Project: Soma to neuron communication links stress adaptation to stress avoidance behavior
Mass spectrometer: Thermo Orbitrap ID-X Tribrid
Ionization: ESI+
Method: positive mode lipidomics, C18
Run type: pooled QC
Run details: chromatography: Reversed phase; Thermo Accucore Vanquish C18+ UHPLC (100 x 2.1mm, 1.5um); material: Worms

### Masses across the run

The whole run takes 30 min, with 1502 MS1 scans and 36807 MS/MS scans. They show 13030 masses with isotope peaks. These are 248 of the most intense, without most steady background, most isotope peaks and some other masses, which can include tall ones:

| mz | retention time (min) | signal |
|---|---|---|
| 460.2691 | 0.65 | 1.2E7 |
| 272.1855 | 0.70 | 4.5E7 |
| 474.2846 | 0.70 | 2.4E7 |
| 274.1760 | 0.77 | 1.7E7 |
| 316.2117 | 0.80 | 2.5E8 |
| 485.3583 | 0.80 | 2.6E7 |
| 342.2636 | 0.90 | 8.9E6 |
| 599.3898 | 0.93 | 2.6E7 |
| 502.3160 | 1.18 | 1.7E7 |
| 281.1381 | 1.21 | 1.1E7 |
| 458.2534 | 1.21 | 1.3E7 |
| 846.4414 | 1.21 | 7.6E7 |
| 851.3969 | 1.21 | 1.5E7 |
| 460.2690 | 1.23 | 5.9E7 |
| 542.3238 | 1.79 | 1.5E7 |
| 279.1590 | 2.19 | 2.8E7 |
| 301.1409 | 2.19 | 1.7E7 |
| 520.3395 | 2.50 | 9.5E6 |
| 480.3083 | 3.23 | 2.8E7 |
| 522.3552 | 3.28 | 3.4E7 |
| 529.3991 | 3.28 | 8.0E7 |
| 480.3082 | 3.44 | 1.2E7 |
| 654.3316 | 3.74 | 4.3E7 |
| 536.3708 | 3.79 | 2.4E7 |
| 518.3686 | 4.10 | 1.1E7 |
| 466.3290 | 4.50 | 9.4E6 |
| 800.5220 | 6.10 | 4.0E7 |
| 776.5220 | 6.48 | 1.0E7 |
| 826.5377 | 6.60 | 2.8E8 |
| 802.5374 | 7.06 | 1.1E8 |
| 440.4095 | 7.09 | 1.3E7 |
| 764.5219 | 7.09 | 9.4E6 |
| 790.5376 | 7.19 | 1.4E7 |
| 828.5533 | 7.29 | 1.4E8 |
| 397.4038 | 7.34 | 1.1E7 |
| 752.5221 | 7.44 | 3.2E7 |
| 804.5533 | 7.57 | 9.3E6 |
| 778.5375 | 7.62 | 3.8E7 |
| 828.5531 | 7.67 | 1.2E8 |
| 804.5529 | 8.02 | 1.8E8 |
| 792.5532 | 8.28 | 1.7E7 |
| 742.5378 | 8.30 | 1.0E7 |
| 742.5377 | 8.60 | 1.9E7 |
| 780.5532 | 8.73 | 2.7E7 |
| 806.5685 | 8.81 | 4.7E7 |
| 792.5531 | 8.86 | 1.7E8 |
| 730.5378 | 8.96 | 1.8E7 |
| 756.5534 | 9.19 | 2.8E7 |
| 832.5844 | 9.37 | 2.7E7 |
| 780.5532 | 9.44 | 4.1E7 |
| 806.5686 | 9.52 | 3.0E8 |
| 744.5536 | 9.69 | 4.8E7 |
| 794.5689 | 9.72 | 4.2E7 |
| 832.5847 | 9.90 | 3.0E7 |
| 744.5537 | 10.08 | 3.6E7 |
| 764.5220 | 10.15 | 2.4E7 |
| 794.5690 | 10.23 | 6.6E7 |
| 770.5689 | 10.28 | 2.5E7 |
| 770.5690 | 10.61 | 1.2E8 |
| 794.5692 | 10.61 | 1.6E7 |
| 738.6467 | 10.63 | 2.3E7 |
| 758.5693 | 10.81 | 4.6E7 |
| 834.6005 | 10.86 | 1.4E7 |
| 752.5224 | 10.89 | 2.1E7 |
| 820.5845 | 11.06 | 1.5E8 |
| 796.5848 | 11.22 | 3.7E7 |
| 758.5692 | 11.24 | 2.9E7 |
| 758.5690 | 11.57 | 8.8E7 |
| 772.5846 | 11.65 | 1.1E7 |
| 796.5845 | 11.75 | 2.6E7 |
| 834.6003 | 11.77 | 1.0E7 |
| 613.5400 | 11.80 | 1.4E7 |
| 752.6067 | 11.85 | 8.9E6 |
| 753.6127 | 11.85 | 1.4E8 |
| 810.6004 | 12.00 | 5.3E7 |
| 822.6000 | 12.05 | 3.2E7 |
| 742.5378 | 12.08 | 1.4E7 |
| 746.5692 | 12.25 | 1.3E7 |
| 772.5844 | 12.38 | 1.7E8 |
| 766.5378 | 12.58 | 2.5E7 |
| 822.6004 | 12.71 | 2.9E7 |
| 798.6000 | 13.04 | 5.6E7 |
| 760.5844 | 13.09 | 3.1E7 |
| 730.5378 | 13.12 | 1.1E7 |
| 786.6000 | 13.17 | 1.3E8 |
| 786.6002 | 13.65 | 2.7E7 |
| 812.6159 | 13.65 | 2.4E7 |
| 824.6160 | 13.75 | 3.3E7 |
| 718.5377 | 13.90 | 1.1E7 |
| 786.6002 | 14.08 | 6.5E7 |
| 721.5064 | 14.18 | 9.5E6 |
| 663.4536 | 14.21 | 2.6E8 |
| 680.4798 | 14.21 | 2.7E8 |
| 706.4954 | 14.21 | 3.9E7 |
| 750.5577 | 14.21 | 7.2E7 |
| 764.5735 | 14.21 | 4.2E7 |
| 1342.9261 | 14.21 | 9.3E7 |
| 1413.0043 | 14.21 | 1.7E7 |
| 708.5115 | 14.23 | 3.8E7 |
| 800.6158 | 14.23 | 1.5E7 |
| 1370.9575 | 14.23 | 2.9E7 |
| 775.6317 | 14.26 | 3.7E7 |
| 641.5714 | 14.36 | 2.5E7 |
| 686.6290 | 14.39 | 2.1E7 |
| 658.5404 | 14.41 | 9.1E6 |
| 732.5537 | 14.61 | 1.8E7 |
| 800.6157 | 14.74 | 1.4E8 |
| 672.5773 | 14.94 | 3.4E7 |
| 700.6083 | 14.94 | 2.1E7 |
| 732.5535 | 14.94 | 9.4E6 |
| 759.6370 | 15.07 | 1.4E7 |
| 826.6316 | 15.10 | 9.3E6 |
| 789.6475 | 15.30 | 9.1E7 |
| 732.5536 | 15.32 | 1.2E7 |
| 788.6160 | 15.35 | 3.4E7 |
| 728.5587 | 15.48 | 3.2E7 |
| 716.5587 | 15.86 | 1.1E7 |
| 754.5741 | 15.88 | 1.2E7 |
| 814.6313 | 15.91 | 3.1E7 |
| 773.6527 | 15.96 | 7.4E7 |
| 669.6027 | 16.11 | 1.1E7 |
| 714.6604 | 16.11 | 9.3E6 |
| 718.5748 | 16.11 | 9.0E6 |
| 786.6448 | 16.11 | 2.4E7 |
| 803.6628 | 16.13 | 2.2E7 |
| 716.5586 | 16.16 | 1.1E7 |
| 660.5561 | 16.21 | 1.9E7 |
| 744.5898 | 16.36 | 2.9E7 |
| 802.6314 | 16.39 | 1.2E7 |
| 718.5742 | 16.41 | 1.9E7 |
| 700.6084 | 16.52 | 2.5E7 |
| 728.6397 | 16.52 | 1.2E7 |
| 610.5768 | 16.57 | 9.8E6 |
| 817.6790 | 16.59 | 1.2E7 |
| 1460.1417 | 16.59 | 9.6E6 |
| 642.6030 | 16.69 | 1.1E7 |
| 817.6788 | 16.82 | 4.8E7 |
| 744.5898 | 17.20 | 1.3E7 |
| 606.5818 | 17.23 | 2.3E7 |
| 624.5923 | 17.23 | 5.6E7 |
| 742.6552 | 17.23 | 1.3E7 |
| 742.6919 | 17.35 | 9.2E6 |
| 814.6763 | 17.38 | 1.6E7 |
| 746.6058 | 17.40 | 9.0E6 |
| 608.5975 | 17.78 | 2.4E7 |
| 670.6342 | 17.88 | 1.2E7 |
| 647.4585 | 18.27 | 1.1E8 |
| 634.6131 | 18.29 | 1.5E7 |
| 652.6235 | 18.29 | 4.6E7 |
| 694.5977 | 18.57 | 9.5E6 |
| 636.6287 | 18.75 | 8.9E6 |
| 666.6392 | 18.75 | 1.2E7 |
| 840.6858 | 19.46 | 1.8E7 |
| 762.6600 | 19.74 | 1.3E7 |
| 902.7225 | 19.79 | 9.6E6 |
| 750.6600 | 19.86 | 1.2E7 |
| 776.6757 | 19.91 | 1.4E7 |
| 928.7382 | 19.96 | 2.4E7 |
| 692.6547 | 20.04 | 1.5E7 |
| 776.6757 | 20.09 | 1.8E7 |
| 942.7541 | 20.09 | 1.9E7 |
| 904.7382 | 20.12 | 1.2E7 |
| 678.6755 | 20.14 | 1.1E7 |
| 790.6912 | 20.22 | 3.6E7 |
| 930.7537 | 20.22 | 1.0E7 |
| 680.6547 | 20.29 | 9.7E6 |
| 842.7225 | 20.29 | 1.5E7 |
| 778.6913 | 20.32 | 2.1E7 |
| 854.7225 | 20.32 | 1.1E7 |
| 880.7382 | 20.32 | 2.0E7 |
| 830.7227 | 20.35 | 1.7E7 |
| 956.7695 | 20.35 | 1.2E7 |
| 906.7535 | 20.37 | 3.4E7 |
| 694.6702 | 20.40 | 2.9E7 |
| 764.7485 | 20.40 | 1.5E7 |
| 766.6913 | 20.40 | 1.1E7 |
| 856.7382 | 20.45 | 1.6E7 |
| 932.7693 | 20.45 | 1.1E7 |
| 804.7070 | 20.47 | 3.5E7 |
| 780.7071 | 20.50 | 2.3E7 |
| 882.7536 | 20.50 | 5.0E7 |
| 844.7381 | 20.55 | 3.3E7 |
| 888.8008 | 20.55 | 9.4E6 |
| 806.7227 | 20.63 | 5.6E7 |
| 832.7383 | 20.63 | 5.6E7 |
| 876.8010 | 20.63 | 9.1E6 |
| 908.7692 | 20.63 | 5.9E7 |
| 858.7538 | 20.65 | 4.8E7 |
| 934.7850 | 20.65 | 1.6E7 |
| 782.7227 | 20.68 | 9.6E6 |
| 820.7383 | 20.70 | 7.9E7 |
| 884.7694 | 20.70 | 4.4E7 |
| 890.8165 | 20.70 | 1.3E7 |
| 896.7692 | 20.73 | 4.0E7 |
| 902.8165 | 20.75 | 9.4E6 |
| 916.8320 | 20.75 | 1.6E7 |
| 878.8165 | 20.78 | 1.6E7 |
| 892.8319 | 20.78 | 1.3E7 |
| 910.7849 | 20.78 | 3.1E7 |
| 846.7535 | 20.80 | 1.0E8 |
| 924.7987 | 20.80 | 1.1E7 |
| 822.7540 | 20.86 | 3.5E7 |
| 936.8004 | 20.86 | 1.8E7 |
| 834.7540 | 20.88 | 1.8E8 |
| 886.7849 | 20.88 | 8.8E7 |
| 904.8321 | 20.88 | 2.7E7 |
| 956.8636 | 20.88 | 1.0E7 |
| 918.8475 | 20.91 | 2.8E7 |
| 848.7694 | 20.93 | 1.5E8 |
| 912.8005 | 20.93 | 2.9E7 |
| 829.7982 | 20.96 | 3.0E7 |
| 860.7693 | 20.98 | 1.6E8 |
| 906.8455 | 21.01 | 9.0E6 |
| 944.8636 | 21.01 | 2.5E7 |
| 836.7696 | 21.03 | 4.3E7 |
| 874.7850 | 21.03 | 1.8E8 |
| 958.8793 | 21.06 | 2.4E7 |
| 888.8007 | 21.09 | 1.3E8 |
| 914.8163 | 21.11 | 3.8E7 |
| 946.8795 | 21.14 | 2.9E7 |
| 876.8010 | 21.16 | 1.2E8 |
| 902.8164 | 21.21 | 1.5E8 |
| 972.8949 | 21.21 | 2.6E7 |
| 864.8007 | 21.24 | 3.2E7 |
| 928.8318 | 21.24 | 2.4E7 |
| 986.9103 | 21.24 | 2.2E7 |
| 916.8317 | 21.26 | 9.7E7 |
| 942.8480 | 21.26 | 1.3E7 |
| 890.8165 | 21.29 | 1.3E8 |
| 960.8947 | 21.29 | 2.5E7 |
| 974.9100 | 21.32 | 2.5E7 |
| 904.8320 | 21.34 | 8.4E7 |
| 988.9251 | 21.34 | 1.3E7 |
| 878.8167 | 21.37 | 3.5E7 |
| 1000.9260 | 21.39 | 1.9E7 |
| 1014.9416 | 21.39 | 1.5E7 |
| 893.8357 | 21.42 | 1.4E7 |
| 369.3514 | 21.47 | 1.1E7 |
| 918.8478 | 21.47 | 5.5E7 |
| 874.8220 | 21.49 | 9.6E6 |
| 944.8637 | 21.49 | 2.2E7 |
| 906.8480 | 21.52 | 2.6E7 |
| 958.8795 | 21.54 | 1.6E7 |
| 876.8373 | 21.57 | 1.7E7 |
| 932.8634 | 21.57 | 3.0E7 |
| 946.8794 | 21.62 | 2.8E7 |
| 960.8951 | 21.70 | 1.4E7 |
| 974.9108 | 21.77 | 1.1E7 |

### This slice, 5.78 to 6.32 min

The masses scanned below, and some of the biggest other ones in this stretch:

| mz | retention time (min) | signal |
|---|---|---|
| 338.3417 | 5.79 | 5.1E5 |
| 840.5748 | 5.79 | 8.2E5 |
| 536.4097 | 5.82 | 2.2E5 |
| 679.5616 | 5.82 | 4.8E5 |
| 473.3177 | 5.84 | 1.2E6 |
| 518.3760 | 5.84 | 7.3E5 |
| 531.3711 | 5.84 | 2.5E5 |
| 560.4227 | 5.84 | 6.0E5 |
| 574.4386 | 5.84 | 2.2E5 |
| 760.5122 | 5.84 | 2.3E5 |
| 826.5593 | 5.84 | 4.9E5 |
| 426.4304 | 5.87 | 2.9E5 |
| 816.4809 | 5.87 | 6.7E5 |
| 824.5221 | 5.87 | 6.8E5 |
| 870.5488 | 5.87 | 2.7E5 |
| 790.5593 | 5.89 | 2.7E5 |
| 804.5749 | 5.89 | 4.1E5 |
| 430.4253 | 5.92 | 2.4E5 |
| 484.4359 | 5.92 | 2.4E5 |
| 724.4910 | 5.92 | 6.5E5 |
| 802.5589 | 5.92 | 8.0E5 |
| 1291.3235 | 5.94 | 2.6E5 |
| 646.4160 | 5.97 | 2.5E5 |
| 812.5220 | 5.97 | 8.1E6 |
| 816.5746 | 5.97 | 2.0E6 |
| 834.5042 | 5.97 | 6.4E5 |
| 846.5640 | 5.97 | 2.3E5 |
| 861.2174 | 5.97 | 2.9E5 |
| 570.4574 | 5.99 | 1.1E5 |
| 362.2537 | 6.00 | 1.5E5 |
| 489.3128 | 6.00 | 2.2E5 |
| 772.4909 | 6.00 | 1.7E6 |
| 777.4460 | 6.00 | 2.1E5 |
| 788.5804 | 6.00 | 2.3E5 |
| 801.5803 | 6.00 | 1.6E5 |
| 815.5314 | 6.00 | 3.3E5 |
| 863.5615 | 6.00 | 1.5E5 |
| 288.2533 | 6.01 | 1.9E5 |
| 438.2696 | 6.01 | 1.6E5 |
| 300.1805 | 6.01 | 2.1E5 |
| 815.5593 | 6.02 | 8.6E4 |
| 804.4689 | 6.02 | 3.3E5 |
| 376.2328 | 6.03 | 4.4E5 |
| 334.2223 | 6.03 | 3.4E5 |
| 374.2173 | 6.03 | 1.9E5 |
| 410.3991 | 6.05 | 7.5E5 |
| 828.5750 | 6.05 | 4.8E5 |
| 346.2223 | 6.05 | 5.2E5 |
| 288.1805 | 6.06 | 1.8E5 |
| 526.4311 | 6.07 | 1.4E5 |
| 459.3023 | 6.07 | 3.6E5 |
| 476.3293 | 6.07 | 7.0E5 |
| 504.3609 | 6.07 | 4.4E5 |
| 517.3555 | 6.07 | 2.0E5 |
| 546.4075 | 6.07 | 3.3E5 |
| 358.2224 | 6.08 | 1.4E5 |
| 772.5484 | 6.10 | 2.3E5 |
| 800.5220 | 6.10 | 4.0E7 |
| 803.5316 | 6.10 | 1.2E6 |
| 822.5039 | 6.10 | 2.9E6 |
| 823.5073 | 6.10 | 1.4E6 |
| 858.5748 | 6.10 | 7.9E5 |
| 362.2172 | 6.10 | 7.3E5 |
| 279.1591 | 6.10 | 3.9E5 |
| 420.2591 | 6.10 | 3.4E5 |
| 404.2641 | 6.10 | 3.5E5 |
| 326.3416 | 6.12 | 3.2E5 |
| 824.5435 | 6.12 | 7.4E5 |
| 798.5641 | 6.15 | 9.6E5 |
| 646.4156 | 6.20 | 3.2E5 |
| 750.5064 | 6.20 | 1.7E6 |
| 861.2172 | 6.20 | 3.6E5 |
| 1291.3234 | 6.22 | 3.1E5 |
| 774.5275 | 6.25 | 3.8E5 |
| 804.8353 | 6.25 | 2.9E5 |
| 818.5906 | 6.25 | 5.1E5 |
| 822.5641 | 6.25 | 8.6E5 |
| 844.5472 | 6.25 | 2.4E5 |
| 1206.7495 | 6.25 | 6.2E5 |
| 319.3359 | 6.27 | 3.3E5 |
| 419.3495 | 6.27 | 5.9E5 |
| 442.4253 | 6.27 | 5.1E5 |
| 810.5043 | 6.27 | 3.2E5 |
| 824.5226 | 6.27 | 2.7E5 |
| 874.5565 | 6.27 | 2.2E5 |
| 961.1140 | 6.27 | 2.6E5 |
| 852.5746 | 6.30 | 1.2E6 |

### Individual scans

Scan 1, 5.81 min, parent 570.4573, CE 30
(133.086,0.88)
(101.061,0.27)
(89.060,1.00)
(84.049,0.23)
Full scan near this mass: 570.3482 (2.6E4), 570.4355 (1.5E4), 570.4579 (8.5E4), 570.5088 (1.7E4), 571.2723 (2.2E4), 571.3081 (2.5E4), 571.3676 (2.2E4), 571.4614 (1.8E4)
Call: Ion formula probably C29H64NO9+. This scan alone may not settle the call. (p = 0.70).
Annotated peaks:
- 133.086 = C6H13O3+
- 89.060 = C4H9O2+

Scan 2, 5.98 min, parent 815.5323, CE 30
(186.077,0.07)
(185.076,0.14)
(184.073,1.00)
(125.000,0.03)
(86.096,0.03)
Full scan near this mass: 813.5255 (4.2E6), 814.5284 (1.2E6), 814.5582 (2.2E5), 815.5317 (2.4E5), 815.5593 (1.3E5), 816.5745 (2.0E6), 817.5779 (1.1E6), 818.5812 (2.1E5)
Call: Ion formula probably C46H76N2O8P+. This ion alone may not settle the call. (p = 0.80).
Annotated peaks:
- 184.073 = C5H15NO4P+

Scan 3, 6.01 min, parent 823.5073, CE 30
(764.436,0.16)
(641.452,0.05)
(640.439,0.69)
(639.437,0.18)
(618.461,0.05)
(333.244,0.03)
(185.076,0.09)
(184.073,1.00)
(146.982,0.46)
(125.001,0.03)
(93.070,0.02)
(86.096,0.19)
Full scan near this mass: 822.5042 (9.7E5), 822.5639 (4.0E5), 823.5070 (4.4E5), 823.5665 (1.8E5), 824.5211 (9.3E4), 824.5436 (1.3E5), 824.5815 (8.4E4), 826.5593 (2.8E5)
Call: Composition C46H74NNaO8P+; not identified further. (p = 0.95) Likely class: Glycerophospholipids. What was isolated is the M+1 isotope of that ion.

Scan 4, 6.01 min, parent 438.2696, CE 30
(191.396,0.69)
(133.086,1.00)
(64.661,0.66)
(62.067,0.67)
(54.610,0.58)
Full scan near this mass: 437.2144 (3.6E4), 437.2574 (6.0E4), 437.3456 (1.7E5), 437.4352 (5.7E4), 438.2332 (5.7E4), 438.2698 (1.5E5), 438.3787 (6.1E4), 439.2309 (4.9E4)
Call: Ion formula probably C20H40NO9+. This scan alone may not settle the call. Some main peaks are unassigned, so the spectrum may be mixed. The spectrum may be mixed.

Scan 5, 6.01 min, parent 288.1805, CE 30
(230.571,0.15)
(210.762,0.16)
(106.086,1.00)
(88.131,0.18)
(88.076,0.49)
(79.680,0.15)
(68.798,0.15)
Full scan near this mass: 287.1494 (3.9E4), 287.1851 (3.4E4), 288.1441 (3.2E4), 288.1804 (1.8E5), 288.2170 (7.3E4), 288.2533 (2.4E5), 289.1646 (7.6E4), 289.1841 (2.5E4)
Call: Composition C14H26NO5+; not identified further. (p = 0.98) The spectrum may be mixed.
Annotated peaks:
- 106.086 = C4H12NO2+
- 88.076 = C4H10NO+

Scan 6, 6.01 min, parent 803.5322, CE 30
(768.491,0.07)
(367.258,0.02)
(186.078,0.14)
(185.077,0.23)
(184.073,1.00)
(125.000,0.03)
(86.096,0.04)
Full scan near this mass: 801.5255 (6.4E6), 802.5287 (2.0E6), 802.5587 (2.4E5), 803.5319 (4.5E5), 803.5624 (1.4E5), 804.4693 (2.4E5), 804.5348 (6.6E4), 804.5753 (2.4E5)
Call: Ion formula probably C45H76N2O8P+. This ion alone may not settle the call. (p = 0.59).
Annotated peaks:
- 184.073 = C5H15NO4P+
- 86.096 = C5H12N+

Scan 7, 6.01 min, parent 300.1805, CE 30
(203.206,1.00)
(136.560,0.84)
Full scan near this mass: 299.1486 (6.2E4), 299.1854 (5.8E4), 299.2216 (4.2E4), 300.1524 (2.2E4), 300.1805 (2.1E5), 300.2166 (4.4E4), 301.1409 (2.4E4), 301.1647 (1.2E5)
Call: Ion formula probably C15H26NO5+. This scan alone may not settle the call. Some main peaks are unassigned, so the spectrum may be mixed.

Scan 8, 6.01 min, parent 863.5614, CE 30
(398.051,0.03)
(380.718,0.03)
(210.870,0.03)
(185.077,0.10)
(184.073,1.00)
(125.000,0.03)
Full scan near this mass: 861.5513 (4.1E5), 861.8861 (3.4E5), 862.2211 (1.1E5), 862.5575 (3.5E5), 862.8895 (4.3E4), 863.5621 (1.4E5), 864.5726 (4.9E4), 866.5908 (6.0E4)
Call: Ion formula probably C48H81NO10P+. What was isolated is the M+1 isotope of that ion. (p = 0.81)

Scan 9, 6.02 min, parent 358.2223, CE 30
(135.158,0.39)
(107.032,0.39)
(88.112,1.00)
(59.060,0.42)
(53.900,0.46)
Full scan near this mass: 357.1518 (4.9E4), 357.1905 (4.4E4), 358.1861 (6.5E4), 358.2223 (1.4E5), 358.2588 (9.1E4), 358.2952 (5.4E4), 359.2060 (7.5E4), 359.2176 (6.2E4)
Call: Ion formula probably C18H32NO6+. This scan alone may not settle the call. Some main peaks are unassigned, so the spectrum may be mixed. The spectrum may be mixed.

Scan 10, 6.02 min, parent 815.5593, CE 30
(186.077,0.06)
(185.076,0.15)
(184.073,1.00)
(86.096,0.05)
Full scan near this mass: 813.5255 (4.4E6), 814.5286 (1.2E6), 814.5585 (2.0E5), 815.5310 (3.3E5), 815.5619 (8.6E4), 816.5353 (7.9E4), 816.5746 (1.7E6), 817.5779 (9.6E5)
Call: Ion formula probably C44H81NO10P+. What was isolated is the M+1 isotope of that ion. (p = 0.73) The spectrum may be mixed.

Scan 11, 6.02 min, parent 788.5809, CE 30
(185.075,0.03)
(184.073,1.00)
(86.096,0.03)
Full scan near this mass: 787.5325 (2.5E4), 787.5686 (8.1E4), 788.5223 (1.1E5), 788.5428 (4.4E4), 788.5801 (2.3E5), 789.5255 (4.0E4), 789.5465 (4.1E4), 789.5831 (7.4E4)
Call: Ion formula probably C43H83NO9P+.
Annotated peaks:
- 184.073 = C5H15NO4P+

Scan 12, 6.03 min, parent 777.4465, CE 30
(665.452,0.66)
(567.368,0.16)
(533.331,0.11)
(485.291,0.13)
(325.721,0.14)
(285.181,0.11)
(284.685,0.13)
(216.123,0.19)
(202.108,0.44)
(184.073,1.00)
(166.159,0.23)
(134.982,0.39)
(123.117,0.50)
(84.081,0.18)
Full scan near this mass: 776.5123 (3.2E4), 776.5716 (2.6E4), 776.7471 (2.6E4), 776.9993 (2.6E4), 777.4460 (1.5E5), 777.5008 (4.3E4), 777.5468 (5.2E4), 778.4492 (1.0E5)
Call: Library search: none. No formula scored well. Small ions: 123.117 C9H15+, 84.081 C5H10N+. Commonly read as 84.081 (lysine or pipecolate immonium), though other structures fit. The spectrum may be mixed.

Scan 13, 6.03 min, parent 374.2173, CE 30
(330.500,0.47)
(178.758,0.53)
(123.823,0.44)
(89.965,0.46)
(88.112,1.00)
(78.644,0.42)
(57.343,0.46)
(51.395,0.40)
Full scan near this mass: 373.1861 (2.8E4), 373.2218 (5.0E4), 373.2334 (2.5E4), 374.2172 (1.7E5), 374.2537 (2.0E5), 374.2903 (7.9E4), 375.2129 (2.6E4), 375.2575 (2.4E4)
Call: Ion formula probably C18H32NO7+. This scan alone may not settle the call. Some main peaks are unassigned, so the spectrum may be mixed. The spectrum may be mixed.

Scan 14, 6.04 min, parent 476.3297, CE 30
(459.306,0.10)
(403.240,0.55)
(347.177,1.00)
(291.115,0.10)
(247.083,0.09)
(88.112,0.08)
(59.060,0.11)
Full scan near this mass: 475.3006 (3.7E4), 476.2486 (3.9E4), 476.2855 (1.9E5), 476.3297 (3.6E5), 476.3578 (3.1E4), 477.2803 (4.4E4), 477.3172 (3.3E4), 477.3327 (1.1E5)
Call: Tentatively bis(2,4-ditert-butylphenyl) hydrogen phosphite, CC(C)(C)c1ccc(OP(O)Oc2ccc(C(C)(C)C)cc2C(C)(C)C)c(C(C)(C)C)c1 (C28H43O3P, [M+NH4]+). (p = 0.53). Likely class: Benzene and substituted derivatives.
Possible structures for C28H43O3P [M+NH4]+ (probability):
- bis(2,4-ditert-butylphenyl) hydrogen phosphite, CC(C)(C)c1ccc(OP(O)Oc2ccc(C(C)(C)C)cc2C(C)(C)C)c(C(C)(C)C)c1: 53%
- not listed: 47%
Annotated peaks:
- 403.240 = C24H36O3P+ loss of C4H11N
- 347.177 = C20H28O3P+
- 291.115 = C16H20O3P+

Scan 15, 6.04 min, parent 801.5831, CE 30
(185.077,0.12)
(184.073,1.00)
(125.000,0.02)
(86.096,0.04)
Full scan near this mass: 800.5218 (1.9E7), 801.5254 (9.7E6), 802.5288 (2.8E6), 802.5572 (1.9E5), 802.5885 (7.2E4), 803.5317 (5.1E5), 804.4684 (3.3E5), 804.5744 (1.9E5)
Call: Ion formula probably C44H83NO9P+. (p = 0.87) Likely class: Glycerophospholipids. What was isolated is the M+1 isotope of that ion. The spectrum may be mixed.

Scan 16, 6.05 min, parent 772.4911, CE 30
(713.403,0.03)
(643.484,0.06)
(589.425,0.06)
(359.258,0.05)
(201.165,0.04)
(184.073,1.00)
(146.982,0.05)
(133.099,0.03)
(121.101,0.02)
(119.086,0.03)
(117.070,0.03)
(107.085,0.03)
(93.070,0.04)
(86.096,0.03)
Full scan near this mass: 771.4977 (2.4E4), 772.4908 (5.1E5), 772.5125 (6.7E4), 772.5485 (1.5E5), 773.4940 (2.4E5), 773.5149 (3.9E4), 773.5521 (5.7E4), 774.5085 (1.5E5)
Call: C44H71NO8P+; most likely C44H70NO8P as [M+H]+. No structure assigned. (p = 0.77). Likely class: Glycerophospholipids.
Possible structures for C44H70NO8P [M+H]+ (probability):
- CCC=CCC=CCC=CCC=CCC=CCCCC(=O)OC(COC(=O)CCCCC=CCC=CCC=CCC=CCC)COP(=O)(O)OCCNC: 7%
- CCC=CCC=CCC=CCC=CCC=CCCCC(=O)OCC(COP(=O)(O)OCCNC)OC(=O)CCCCC=CCC=CCC=CCC=CCC: 6%
- not listed: 87%
Annotated peaks:
- 643.484 = C40H68O4P+
- 589.425 = C39H57O4+
- 359.258 = C23H35O3+
- 184.073 = C5H15NO4P+

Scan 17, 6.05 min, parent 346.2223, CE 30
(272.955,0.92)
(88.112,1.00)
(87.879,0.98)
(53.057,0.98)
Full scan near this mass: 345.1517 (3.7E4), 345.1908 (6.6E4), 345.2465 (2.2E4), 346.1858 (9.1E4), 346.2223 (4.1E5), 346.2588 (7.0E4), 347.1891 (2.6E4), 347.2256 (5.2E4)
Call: Ion formula probably C17H32NO6+. This scan alone may not settle the call. Some main peaks are unassigned, so the spectrum may be mixed.

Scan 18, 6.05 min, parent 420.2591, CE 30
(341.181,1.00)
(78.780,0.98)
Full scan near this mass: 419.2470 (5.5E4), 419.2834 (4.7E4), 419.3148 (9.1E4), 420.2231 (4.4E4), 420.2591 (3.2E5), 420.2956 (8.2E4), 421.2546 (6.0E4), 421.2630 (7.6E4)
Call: Ion formula probably C20H38NO8+. This scan alone may not settle the call.

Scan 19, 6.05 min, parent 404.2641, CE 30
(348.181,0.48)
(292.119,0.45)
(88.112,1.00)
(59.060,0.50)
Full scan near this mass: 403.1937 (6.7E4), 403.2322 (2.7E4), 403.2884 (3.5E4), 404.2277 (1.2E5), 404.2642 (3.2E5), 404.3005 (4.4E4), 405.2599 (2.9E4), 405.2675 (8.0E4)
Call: Ion formula probably C20H38NO7+. This scan alone may not settle the call. Some main peaks are unassigned, so the spectrum may be mixed.

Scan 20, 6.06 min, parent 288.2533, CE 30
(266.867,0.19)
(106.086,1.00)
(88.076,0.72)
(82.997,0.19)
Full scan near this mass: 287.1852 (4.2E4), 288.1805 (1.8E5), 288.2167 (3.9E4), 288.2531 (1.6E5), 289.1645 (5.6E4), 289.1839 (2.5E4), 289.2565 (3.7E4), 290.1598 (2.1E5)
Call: Tentatively Lauryl diethanolamide, CCCCCCCCCCCC(=O)N(CCO)CCO or a related isomer (C16H33NO3, [M+H]+). (p = 0.63) The spectrum may be mixed.
Possible structures for C16H33NO3 [M+H]+ (probability):
- Lauryl diethanolamide, CCCCCCCCCCCC(=O)N(CCO)CCO: 32%
- not listed: 68%
Annotated peaks:
- 106.086 = C4H12NO2+
- 88.076 = C4H10NO+

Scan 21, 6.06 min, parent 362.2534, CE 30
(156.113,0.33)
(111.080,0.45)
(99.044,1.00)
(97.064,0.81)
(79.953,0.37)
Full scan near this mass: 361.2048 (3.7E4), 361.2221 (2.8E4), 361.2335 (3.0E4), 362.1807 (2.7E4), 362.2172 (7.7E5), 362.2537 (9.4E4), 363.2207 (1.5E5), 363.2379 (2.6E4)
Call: Ion formula probably C18H36NO6+. (p = 0.53) The spectrum may be mixed.
Annotated peaks:
- 111.080 = C7H11O+
- 99.044 = C5H7O2+
- 97.064 = C6H9O+

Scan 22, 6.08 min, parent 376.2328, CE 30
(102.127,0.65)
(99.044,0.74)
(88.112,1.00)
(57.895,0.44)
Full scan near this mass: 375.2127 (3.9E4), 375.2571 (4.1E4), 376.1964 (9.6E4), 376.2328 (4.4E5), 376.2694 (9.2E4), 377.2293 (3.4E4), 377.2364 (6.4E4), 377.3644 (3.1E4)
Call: Ion formula probably C18H34NO7+. This scan alone may not settle the call. (p = 0.88).
Annotated peaks:
- 102.127 = C6H16N+
- 99.044 = C5H7O2+
- 88.112 = C5H14N+

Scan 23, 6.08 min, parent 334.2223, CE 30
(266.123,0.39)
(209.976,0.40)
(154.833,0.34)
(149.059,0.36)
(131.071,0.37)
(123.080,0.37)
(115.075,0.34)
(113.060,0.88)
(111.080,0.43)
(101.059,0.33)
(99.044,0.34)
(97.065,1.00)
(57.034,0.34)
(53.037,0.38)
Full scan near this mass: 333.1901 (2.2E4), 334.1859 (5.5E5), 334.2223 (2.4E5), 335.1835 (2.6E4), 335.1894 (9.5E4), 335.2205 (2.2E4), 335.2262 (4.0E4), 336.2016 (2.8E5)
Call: Ion formula probably C16H32NO6+. (p = 0.78) The spectrum may be mixed.
Possible structures for C16H28O6 [M+NH4]+ (probability):
- CCCCOC1C(C2COC(C)(C)O2)OC2OC(C)(C)OC21: 17%
- not listed: 83%
Annotated peaks:
- 149.059 = C9H9O2+
- 131.071 = C6H11O3+
- 123.080 = C8H11O+
- 115.075 = C6H11O2+
- 113.060 = C6H9O2+
- 111.080 = C7H11O+
- 101.059 = C5H9O2+
- 99.044 = C5H7O2+
- 97.065 = C6H9O+
- 57.034 = C3H5O+

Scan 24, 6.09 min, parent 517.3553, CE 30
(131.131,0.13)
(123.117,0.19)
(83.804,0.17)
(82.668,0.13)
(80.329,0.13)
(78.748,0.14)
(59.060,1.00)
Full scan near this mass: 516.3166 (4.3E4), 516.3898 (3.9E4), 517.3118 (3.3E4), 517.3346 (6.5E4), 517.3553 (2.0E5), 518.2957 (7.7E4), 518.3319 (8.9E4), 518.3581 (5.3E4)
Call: Ion formula probably C30H50N2O3P+. This ion alone may not settle the call. (p = 0.74).
Annotated peaks:
- 123.117 = C9H15+
- 59.060 = C2H7N2+

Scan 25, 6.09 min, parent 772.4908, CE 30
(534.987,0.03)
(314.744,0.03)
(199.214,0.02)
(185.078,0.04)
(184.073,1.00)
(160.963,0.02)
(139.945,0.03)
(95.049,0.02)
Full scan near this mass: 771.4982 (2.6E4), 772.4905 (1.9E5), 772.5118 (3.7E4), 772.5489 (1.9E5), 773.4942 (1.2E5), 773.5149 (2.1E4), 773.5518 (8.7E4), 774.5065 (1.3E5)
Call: Ion formula probably C44H71NO8P+. This scan alone may not settle the call. (p = 0.83) The spectrum may be mixed.
Annotated peaks:
- 184.073 = C5H15NO4P+

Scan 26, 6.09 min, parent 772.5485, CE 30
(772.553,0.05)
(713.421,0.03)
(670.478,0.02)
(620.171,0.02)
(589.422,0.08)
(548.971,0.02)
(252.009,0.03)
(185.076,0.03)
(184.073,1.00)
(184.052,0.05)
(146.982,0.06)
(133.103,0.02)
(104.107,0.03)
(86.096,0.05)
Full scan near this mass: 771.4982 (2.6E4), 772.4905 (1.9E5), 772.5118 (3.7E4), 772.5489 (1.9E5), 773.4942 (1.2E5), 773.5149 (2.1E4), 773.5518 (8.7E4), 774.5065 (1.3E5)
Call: Likely the lipid PC 34:3;O (C42H78NO9P, [M+H]+). (p = 0.84) The spectrum may be mixed.
Annotated peaks:
- 772.553 = C42H79NO9P+ precursor
- 589.422 = C32H62O7P+
- 184.073 = C5H15NO4P+
- 86.096 = C5H12N+

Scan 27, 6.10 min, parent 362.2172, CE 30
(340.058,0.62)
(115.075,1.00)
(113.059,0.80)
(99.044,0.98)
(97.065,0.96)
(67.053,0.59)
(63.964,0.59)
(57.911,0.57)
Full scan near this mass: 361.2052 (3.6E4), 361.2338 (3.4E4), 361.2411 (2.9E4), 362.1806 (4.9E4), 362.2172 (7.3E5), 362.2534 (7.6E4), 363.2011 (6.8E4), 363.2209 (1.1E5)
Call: Ion formula probably C17H32NO7+. (p = 0.57).
Possible structures for C17H28O7 [M+NH4]+ (probability):
- [6-oxo-6-(2-prop-2-enoyloxyethoxy)hexyl] 6-hydroxyhexanoate, C=CC(=O)OCCOC(=O)CCCCCOC(=O)CCCCCO: 25%
- not listed: 75%
Annotated peaks:
- 115.075 = C6H11O2+
- 113.059 = C6H9O2+
- 99.044 = C5H7O2+
- 97.065 = C6H9O+
- 67.053 = C5H7+

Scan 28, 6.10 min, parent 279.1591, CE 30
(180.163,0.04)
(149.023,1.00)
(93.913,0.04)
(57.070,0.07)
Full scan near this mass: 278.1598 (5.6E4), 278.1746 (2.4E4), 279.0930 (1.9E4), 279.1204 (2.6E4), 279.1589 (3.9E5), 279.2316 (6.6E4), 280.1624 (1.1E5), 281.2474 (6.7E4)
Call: C16H23O4+; most likely C16H22O4 as [M+H]+. No structure assigned. (p = 0.85). Likely class: Benzene and substituted derivatives.
Annotated peaks:
- 149.023 = C8H5O3+
- 57.070 = C4H9+

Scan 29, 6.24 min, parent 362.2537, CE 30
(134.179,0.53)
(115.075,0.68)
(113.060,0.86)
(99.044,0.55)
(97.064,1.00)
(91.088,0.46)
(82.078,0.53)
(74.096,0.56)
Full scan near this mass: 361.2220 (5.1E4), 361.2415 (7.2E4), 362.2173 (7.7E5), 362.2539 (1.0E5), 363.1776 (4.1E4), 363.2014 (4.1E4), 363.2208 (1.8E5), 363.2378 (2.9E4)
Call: Ion formula probably C18H36NO6+. This scan alone may not settle the call. (p = 0.88) The spectrum may be mixed.
Annotated peaks:
- 115.075 = C6H11O2+
- 113.060 = C6H9O2+
- 99.044 = C5H7O2+
- 97.064 = C6H9O+
- 74.096 = C4H12N+

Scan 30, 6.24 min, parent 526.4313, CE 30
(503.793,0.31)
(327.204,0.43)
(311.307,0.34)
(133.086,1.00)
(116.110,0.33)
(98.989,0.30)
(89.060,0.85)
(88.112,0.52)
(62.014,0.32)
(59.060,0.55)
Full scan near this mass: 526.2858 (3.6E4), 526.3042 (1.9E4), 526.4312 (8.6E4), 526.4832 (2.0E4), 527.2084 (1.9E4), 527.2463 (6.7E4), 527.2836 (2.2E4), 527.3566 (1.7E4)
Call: Composition C27H60NO8+; not identified further. This scan alone may not settle the call. (p = 0.92) The spectrum may be mixed.

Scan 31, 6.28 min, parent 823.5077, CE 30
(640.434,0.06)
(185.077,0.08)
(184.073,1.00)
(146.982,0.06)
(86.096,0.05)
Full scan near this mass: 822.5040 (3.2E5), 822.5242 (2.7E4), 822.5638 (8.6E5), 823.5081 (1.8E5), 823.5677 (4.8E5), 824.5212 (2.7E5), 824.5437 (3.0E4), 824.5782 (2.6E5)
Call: Composition C46H74NNaO8P+; not identified further. What was isolated is the M+1 isotope of that ion. (p = 0.96) The spectrum may be mixed.

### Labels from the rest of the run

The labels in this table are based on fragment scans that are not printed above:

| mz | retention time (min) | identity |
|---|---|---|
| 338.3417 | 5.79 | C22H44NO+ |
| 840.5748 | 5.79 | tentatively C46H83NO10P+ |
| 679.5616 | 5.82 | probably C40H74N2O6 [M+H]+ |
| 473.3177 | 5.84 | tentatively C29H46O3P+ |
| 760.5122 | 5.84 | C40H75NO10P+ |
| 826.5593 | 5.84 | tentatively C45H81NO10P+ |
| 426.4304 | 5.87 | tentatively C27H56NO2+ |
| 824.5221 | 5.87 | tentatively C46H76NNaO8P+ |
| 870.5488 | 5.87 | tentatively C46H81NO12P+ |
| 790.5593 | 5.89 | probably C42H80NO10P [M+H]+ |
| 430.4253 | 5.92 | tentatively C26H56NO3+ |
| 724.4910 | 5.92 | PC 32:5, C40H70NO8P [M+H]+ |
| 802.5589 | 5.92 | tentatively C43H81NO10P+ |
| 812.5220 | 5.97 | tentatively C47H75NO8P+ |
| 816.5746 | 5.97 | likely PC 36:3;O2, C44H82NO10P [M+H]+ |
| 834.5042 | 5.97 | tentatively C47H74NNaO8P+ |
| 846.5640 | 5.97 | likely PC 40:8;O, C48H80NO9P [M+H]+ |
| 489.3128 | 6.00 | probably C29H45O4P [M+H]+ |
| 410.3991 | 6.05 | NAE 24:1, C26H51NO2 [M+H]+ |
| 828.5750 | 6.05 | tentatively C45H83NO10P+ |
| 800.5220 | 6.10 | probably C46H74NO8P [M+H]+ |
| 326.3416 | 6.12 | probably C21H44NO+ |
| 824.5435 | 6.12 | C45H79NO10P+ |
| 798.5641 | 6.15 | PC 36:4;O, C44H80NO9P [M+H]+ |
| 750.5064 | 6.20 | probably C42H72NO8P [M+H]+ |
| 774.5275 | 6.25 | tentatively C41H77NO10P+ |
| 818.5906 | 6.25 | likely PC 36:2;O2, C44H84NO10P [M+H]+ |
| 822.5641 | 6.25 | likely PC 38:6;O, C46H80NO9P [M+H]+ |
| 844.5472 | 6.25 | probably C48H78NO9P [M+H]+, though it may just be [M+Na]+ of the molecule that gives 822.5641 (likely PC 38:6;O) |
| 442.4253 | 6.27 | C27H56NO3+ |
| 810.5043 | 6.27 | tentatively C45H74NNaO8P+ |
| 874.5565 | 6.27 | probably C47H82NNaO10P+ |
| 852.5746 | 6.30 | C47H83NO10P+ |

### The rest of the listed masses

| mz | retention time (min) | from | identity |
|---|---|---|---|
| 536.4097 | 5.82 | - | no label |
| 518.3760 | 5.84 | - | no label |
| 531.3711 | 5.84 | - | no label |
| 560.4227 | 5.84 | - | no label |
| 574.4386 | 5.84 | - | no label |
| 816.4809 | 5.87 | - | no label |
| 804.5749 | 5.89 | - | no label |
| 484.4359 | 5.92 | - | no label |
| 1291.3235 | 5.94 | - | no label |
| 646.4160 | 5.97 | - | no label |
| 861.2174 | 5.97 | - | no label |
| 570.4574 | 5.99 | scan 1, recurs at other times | tentatively C29H64NO9+ (perhaps background, or a peak's tail) |
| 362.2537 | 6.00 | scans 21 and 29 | tentatively C18H36NO6+ (the spectrum may be mixed) |
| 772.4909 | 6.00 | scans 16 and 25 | probably C44H70NO8P [M+H]+ |
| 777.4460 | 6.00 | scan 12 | no label |
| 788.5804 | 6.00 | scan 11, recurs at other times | tentatively C43H83NO9P+ (perhaps background, or a peak's tail) |
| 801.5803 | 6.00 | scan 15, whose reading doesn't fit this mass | no label |
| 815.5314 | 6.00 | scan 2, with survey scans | probably an isotope peak of 812.5220, and not the ion that its scan alone suggests |
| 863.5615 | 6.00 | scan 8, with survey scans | probably an isotope peak of 862.5575 |
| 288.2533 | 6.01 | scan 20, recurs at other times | tentatively Lauryl diethanolamide or an isomer, C16H33NO3 [M+H]+ (the spectrum may be mixed), usually a lab contaminant (perhaps background, or a peak's tail) |
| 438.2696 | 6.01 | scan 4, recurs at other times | tentatively C20H40NO9+ (the spectrum may be mixed) (perhaps background, or a peak's tail) |
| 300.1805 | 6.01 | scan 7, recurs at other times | tentatively C15H26NO5+ (the spectrum may be mixed) (perhaps background, or a peak's tail) |
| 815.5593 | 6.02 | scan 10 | perhaps an isotope peak of C44H81NO10P+ |
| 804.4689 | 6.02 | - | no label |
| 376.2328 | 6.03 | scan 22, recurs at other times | tentatively C18H34NO7+ (perhaps background, or a peak's tail) |
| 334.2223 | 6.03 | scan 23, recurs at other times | tentatively C16H32NO6+ (the spectrum may be mixed) (perhaps background, or a peak's tail) |
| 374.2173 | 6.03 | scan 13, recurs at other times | tentatively C18H32NO7+ (the spectrum may be mixed) (perhaps background, or a peak's tail) |
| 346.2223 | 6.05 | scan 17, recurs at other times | tentatively C17H32NO6+ (the spectrum may be mixed) (perhaps background, or a peak's tail) |
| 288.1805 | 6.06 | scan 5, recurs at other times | C14H26NO5+ (the spectrum may be mixed) (perhaps background, or a peak's tail) |
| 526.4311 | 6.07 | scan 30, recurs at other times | probably C27H60NO8+ (the spectrum may be mixed) (perhaps background, or a peak's tail) |
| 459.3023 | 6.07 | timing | probably [M+H]+ of the molecule that gives 476.3293 (C28H43O3P), usually a lab contaminant |
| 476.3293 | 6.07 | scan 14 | tentatively bis(2,4-ditert-butylphenyl) hydrogen phosphite, C28H43O3P [M+NH4]+, usually a lab contaminant |
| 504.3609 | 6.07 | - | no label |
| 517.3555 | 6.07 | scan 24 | tentatively C30H50N2O3P+ |
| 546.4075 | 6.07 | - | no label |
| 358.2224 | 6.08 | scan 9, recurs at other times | tentatively C18H32NO6+ (the spectrum may be mixed) (perhaps background, or a peak's tail) |
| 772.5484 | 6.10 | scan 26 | likely PC 34:3;O, C42H78NO9P [M+H]+ (the spectrum may be mixed) |
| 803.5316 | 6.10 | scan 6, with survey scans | probably an isotope peak of 800.5220, and not the ion that its scan alone suggests |
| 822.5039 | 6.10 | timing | probably [M+Na]+ of the molecule that gives 800.5220 (C46H74NO8P) |
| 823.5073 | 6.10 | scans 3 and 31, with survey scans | probably an isotope peak of 822.5039 |
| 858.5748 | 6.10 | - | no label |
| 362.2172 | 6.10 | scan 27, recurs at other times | tentatively C17H32NO7+ (perhaps background, or a peak's tail) |
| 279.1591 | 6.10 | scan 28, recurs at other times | probably C16H22O4 [M+H]+ (perhaps background, or a peak's tail) |
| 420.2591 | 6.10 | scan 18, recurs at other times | tentatively C20H38NO8+ (perhaps background, or a peak's tail) |
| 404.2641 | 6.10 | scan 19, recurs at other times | tentatively C20H38NO7+ (the spectrum may be mixed) (perhaps background, or a peak's tail) |
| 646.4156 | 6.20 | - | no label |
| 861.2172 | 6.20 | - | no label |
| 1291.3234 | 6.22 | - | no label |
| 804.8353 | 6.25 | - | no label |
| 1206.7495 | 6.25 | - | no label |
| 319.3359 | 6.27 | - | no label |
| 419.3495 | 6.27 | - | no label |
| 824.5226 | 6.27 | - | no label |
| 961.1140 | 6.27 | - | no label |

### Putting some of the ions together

- At 6.07 min, 2 masses probably come from one molecule, tentatively bis(2,4-ditert-butylphenyl) hydrogen phosphite (C28H43O3P), usually a lab contaminant: 476.3293 [M+NH4]+ and 459.3023 [M+H]+.
- At 6.10 min, 2 masses probably come from one molecule, C46H74NO8P: 800.5220 [M+H]+ and 822.5039 [M+Na]+.